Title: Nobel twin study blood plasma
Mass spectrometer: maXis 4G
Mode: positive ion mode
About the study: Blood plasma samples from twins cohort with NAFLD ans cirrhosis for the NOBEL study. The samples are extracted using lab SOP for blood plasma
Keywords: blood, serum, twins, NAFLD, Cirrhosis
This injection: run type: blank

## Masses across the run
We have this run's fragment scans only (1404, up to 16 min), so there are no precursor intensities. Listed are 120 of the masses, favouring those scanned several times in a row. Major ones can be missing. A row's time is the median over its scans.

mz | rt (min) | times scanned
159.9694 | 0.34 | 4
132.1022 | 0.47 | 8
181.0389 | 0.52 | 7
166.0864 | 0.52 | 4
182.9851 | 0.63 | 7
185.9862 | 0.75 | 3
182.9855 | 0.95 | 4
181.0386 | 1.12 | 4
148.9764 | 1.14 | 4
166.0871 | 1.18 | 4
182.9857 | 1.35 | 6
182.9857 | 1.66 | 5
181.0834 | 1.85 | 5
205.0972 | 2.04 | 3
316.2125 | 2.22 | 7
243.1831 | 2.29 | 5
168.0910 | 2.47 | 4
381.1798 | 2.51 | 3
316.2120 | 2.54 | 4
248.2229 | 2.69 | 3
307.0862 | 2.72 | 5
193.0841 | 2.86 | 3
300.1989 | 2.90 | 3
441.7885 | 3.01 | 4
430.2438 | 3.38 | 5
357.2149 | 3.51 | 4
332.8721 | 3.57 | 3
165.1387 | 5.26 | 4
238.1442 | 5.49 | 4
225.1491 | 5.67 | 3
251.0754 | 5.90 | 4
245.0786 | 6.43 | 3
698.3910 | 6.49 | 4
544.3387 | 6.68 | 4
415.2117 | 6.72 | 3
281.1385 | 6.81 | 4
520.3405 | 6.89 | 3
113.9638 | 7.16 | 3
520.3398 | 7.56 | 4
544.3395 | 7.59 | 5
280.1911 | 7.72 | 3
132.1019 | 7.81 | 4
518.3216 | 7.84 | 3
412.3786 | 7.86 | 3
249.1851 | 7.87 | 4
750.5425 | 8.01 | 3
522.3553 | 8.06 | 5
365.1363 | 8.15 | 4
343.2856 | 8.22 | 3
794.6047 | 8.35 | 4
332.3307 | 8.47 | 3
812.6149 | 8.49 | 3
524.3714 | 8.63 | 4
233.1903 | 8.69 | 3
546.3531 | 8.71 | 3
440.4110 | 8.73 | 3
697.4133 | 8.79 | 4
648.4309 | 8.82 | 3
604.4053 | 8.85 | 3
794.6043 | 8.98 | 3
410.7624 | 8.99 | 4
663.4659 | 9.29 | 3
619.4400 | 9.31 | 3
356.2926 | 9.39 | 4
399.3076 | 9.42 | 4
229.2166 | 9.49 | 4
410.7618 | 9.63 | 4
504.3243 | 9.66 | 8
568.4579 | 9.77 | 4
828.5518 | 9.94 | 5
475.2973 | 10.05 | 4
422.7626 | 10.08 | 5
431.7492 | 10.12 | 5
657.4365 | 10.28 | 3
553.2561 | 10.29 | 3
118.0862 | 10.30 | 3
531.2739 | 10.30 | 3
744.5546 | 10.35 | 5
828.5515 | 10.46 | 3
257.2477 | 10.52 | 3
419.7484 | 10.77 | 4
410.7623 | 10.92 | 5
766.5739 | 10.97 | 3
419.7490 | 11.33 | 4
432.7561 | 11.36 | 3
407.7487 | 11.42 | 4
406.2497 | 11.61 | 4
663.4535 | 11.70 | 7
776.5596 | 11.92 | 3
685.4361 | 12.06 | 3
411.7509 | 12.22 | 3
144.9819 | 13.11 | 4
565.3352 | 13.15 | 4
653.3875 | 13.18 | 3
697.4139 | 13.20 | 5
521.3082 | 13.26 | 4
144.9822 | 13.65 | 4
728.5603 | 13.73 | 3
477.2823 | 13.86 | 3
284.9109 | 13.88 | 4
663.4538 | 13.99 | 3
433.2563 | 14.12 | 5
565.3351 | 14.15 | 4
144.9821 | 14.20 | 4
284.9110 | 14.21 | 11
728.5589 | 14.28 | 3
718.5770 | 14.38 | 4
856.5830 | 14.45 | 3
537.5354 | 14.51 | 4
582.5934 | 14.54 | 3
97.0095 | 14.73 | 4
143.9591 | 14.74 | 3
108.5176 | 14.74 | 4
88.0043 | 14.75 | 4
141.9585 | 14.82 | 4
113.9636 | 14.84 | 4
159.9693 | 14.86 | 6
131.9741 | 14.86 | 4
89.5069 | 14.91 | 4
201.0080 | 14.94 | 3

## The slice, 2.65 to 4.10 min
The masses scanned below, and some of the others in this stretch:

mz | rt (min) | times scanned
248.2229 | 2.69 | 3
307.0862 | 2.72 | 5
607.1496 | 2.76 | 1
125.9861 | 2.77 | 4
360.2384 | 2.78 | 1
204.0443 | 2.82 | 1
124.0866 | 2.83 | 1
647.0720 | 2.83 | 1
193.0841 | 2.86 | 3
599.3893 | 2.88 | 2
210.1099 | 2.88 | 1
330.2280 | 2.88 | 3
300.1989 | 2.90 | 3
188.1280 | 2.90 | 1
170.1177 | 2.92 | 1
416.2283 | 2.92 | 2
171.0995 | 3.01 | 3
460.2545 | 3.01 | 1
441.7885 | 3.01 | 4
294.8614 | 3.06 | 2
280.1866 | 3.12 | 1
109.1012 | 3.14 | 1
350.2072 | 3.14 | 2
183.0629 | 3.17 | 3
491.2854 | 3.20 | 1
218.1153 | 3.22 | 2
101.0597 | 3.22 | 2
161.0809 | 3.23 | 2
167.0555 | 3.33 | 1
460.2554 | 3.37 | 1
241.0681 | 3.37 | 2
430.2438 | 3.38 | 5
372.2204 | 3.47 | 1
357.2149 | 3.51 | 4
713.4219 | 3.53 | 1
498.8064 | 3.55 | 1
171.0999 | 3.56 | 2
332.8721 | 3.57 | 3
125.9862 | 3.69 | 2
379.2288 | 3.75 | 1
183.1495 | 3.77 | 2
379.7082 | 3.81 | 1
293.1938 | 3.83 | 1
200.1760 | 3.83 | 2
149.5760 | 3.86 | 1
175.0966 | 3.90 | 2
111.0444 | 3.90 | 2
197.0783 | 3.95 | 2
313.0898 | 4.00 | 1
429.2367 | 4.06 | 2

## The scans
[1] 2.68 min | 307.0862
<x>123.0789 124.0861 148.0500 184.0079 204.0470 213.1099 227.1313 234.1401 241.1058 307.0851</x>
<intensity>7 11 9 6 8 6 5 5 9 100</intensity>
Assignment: Ion C13H15N4O3S+, likely [M+H]+ of C13H14N4O3S; structure open.

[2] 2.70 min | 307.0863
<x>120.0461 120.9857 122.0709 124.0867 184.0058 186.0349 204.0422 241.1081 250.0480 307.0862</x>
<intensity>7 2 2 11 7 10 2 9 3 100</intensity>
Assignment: Tentatively Cc1cc(C)nc(NS(=O)(=O)c2ccc(NC=O)cc2)n1 or a related isomer (C13H14N4O3S, [M+H]+). (p = 0.51).
Annotated peaks:
- 122.0709: C6H8N3+
- 124.0867: C6H10N3+
- 184.0058: C7H6NO3S+
- 186.0349: C8H10O3S+•
- 241.1081: C13H13N4O+ (H2O2S lost)
- 307.0862: C13H15N4O3S+ precursor
Structure candidates for C13H14N4O3S [M+H]+, most likely first:
- Cc1cc(C)nc(NS(=O)(=O)c2ccc(NC=O)cc2)n1, p=0.38
- formylsulfamethin, Cc1cc(NS(=O)(=O)c2ccc(NC=O)cc2)nc(C)n1, p=0.12
- C=Nc1ccc(S(=O)(=O)Nc2nc(C)cc(C)n2)cc1O (in silico), p=0.05
- something else, p=0.45

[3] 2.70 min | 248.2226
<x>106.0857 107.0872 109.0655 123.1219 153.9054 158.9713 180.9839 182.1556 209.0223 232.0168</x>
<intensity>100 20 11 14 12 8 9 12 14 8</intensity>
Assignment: Small ions: 106.0857 C4H12NO2+. Formula candidates: C13H30NO3+ 0.21.

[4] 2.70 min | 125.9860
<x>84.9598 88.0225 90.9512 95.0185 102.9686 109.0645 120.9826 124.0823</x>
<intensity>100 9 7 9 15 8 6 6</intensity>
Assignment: Likely calcium adduct ion: CaC3H4NO2+. (p = 0.65)

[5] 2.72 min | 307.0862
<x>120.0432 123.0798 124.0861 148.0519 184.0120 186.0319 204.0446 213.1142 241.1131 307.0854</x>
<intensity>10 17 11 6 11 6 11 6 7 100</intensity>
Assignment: Ion C13H15N4O3S+, likely [M+H]+ of C13H14N4O3S; structure open.

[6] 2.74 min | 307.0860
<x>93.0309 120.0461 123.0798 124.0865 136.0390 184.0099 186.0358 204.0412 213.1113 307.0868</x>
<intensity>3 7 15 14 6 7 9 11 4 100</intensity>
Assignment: Ion C13H15N4O3S+, likely [M+H]+ of C13H14N4O3S; structure open. (p = 0.98). Likely class: Benzene and substituted derivatives.
Annotated peaks:
- 123.0798: C8H11O+
- 124.0865: C6H10N3+
- 136.0390: C7H6NO2+
- 204.0412: C9H6N3O3+
- 307.0868: C13H15N4O3S+ precursor
Structure candidates for C13H14N4O3S [M+H]+, most likely first:
- Cc1cc(C)nc(NS(=O)(=O)c2ccc(NC=O)cc2)n1, p=0.16
- formylsulfamethin, Cc1cc(NS(=O)(=O)c2ccc(NC=O)cc2)nc(C)n1, p=0.15
- C=Nc1ccc(S(=O)(=O)Nc2nc(C)cc(C)n2)cc1O (in silico), p=0.08
- something else, p=0.61

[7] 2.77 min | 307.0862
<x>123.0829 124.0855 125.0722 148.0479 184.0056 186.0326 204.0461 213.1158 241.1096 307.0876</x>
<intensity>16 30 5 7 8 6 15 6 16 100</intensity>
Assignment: Ion C13H15N4O3S+, likely [M+H]+ of C13H14N4O3S; structure open.

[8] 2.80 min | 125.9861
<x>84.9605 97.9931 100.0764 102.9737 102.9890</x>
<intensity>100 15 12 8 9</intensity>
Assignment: Likely inorganic or metal-containing ion. This scan alone may not settle the call. (p = 0.78)

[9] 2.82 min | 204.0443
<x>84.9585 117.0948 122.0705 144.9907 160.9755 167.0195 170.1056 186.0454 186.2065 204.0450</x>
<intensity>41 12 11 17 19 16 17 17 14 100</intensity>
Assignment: Ion formula probably C6H10N3O3S+. May be an in-source fragment. Some main peaks are unassigned, so the spectrum may be mixed.

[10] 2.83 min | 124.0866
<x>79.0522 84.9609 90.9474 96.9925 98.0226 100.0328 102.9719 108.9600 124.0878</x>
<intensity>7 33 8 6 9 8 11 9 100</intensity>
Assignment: Ion formula probably C6H10N3+. May be an in-source fragment.

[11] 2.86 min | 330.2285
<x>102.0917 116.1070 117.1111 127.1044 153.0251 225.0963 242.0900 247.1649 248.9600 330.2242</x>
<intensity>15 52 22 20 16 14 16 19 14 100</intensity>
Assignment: Small ions: 116.1070 C6H14NO+, 102.0917 C5H12NO+.

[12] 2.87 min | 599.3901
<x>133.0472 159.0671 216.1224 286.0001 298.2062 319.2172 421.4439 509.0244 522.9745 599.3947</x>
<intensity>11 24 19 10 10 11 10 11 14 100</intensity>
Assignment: Unassigned.

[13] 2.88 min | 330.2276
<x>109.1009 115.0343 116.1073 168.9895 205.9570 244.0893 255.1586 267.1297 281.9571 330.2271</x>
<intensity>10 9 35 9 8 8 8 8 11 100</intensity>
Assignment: Ion formula probably C17H32NO5+.

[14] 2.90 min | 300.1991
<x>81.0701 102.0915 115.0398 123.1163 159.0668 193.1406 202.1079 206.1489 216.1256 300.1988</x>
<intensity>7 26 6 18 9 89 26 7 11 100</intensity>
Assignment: Small ions: 123.1163 C9H15+, 102.0915 C5H12NO+, 81.0701 C6H9+.

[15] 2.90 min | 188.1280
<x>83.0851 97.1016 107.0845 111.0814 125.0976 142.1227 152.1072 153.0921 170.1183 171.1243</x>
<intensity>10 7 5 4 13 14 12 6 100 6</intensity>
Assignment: Ion C9H18NO3+, likely [M+H]+ of C9H17NO3; structure open. (p = 0.94). Likely class: Fatty Acyls.
Annotated peaks:
- 83.0851: C6H11+
- 97.1016: C7H13+ (C2H5NO3 lost)
- 111.0814: C7H11O+ (C2H7NO2 lost)
- 142.1227: C8H16NO+ (CH2O2 lost)
- 152.1072: C9H14NO+ (2 H2O lost)
- 170.1183: C9H16NO2+ (H2O lost)
Structure candidates for C9H17NO3 [M+H]+, most likely first:
- 9-amino-9-oxononanoic acid, NC(=O)CCCCCCCC(=O)O, p=0.31
- 8-amino-7-oxononanoic acid, CC(N)C(=O)CCCCCC(=O)O, p=0.07
- 8-amino-2-methyl-8-oxooctanoic acid, CC(CCCCCC(N)=O)C(=O)O, p=0.05
- something else, p=0.57

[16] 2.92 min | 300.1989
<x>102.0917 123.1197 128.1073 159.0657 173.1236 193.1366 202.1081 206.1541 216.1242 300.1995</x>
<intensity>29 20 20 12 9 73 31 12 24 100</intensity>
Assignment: Small ions: 128.1073 C7H14NO+, 102.0917 C5H12NO+.

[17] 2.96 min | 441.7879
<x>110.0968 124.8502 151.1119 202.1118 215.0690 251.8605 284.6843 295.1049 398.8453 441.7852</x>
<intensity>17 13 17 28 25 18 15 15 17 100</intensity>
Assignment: Small ions: 151.1119 C10H15O+, 110.0968 C7H12N+.

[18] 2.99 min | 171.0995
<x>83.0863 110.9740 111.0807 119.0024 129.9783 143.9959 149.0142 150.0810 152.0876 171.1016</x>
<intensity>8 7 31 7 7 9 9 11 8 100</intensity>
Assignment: Unassigned.

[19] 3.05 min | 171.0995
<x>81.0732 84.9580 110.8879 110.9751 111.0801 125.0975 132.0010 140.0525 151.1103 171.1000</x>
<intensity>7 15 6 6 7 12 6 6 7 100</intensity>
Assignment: Unknown.

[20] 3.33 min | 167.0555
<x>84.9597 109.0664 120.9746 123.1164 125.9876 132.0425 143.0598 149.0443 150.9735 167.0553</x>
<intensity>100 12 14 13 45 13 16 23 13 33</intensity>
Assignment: Losses from the precursor: H2O to 149.0443. Small ions: 143.0598 C9H7N2+.

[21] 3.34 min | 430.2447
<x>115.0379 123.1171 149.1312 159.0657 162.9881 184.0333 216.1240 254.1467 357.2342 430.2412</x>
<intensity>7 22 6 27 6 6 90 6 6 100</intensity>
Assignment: Ion formula probably C21H36NO8+. This scan alone may not settle the call. (p = 0.73).
Annotated peaks:
- 123.1171: C9H15+
- 159.0657: C7H11O4+
- 162.9881: C4H3O7+
- 216.1240: C10H18NO4+
- 430.2412: C21H36NO8+ precursor

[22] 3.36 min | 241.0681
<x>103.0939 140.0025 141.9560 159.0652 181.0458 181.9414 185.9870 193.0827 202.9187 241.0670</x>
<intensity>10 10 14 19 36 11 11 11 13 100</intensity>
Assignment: Ion formula probably C9H14NaO6+.

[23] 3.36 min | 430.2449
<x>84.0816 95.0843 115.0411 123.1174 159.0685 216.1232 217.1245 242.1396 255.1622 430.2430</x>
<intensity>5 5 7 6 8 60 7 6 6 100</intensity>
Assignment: Ion formula probably C21H36NO8+. This scan alone may not settle the call. (p = 0.68).
Annotated peaks:
- 84.0816: C5H10N+
- 115.0411: C8H5N+•
- 123.1174: C9H15+
- 159.0685: C10H9NO+•
- 216.1232: C10H18NO4+
- 242.1396: C12H20NO4+
- 430.2430: C21H36NO8+ precursor

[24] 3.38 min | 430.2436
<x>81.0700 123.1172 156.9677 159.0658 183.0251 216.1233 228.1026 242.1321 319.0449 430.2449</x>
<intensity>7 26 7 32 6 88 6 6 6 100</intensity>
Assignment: Ion formula probably C21H36NO8+. (p = 0.62).
Annotated peaks:
- 81.0700: C6H9+
- 123.1172: C9H15+
- 159.0658: C7H11O4+
- 216.1233: C10H18NO4+
- 228.1026: C14H14NO2+
- 430.2449: C21H36NO8+ precursor

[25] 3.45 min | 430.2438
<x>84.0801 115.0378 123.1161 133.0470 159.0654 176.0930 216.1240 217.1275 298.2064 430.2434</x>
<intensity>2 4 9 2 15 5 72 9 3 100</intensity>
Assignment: Ion formula C21H36NO8+; adduct and structure open. This scan alone may not settle the call. (p = 0.92).
Annotated peaks:
- 123.1161: C9H15+
- 159.0654: C7H11O4+
- 216.1240: C10H18NO4+
- 430.2434: C21H36NO8+ precursor

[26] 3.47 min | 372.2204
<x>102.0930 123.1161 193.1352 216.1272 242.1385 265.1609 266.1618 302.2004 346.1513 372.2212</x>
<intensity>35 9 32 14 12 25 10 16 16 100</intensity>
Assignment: Small ions: 123.1161 C9H15+.

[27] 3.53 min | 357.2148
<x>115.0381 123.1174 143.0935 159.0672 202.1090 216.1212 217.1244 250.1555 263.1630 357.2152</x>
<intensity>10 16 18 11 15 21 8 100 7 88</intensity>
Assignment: Small ions: 123.1174 C9H15+, 115.0381 C5H7O3+.

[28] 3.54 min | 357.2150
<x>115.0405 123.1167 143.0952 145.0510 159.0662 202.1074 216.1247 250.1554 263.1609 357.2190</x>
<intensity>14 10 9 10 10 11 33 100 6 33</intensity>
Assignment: Small ions: 123.1167 C9H15+.

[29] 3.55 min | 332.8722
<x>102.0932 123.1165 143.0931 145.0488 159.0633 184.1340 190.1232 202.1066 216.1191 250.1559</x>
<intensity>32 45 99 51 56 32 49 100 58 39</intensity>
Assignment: Small ions: 123.1165 C9H15+.

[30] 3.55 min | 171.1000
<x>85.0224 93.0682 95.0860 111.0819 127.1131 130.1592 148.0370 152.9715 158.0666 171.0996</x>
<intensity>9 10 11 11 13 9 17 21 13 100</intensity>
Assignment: Ion formula probably C7H16NaO3+. This ion alone may not settle the call.

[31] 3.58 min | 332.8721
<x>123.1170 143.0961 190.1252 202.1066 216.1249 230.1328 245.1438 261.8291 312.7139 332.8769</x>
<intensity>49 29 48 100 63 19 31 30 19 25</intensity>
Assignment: Small ions: 123.1170 C9H15+.

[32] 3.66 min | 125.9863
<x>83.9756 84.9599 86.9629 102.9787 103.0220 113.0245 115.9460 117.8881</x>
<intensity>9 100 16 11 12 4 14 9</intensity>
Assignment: Likely inorganic or metal-containing ion. (p = 0.65)

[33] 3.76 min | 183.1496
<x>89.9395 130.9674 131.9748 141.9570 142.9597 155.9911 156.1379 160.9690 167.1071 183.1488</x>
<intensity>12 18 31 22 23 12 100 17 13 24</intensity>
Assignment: Ion formula probably C10H19N2O+. Some main peaks are unassigned, so the spectrum may be mixed.

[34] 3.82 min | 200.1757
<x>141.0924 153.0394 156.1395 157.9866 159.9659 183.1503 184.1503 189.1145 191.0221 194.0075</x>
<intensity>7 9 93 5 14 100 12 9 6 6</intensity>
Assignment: Ion formula C10H22N3O+; adduct and structure open. This scan alone may not settle the call.

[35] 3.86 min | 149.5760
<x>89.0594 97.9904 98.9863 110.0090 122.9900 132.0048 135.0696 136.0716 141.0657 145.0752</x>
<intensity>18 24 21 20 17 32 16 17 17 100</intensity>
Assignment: Not annotated.

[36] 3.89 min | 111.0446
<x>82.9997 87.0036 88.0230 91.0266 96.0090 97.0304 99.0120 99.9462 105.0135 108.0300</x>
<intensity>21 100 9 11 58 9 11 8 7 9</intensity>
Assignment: Ion formula probably C6H7O2+. May be an in-source fragment. Some main peaks are unassigned, so the spectrum may be mixed.

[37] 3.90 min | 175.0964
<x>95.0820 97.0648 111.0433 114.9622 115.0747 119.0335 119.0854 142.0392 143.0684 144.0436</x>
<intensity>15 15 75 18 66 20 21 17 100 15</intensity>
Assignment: Ion formula C8H15O4+; adduct and structure open. This scan alone may not settle the call. Some main peaks are unassigned, so the spectrum may be mixed.

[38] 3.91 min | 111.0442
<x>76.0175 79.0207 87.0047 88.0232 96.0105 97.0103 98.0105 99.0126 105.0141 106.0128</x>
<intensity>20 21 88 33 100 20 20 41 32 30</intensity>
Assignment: Ion formula C6H7O2+; adduct and structure open. May be an in-source fragment. Some main peaks are unassigned, so the spectrum may be mixed.

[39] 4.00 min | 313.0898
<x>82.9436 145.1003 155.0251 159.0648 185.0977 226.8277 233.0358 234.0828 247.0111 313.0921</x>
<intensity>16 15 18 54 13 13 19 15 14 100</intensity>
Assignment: Small ions: 145.1003 C11H13+.

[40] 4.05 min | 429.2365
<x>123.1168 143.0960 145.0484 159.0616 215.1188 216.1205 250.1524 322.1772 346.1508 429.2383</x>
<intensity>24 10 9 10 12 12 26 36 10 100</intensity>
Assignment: Small ions: 123.1168 C9H15+.

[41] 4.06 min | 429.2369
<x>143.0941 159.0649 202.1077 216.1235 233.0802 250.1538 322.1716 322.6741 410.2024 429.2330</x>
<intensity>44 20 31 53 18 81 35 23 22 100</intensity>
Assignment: Unknown.

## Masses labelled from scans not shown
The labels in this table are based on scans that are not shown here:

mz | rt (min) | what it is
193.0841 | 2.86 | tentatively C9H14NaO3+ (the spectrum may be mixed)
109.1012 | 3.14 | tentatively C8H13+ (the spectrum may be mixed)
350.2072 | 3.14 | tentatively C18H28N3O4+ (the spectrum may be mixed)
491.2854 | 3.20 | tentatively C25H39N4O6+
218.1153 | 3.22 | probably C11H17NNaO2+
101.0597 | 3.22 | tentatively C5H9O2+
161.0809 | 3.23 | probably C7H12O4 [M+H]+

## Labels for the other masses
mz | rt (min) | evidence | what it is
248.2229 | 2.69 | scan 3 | unassigned
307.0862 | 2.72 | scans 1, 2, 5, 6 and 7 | tentatively Cc1cc(C)nc(NS(=O)(=O)c2ccc(NC=O)cc2)n1 or an isomer, C13H14N4O3S [M+H]+
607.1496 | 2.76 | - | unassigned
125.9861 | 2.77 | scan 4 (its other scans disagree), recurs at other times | probably a calcium adduct ion (perhaps background, or a peak's tail)
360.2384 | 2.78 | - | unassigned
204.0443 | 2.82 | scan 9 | tentatively C6H10N3O3S+ (the spectrum may be mixed)
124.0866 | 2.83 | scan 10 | tentatively C6H10N3+
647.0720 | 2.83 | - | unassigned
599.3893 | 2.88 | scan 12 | unassigned
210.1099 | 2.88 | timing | probably [M+Na]+ of the molecule that gives 188.1280 (C9H17NO3)
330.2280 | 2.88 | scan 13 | tentatively C17H32NO5+
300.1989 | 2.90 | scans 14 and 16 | unassigned
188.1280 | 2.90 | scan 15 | probably C9H17NO3 [M+H]+
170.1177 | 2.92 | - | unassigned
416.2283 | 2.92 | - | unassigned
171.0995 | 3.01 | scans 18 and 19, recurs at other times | unassigned (perhaps background, or a peak's tail)
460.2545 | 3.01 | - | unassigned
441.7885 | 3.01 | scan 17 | unassigned
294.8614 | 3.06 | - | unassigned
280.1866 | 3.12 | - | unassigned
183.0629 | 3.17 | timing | probably [M+Na]+ of the molecule that gives 161.0809 (C7H12O4)
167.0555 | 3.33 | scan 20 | unassigned
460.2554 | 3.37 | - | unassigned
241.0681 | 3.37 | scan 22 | tentatively C9H14NaO6+
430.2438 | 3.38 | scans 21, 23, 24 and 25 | tentatively C21H36NO8+
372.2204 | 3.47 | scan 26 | unassigned
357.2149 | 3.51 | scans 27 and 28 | unassigned
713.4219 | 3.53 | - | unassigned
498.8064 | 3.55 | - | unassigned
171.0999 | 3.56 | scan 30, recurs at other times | tentatively C7H16NaO3+ (perhaps background, or a peak's tail)
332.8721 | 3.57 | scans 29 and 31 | unassigned
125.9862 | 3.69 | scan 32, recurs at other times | probably an inorganic or metal-containing ion (perhaps background, or a peak's tail)
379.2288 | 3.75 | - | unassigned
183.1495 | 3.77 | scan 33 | tentatively C10H19N2O+ (the spectrum may be mixed)
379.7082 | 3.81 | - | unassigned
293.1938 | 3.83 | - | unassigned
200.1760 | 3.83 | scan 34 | probably C10H22N3O+
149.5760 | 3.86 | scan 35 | unassigned
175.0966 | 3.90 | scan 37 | probably C8H15O4+ (the spectrum may be mixed)
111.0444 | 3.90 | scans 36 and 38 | tentatively C6H7O2+ (the spectrum may be mixed)
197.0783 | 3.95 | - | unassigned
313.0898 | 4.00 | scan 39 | unassigned
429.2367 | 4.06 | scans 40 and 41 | unassigned

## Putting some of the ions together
- At 2.90 min, 2 masses probably come from one molecule, C9H17NO3: 188.1280 [M+H]+ and 210.1099 [M+Na]+.
- At 3.23 min, 2 masses probably come from one molecule, C7H12O4: 161.0809 [M+H]+ and 183.0629 [M+Na]+.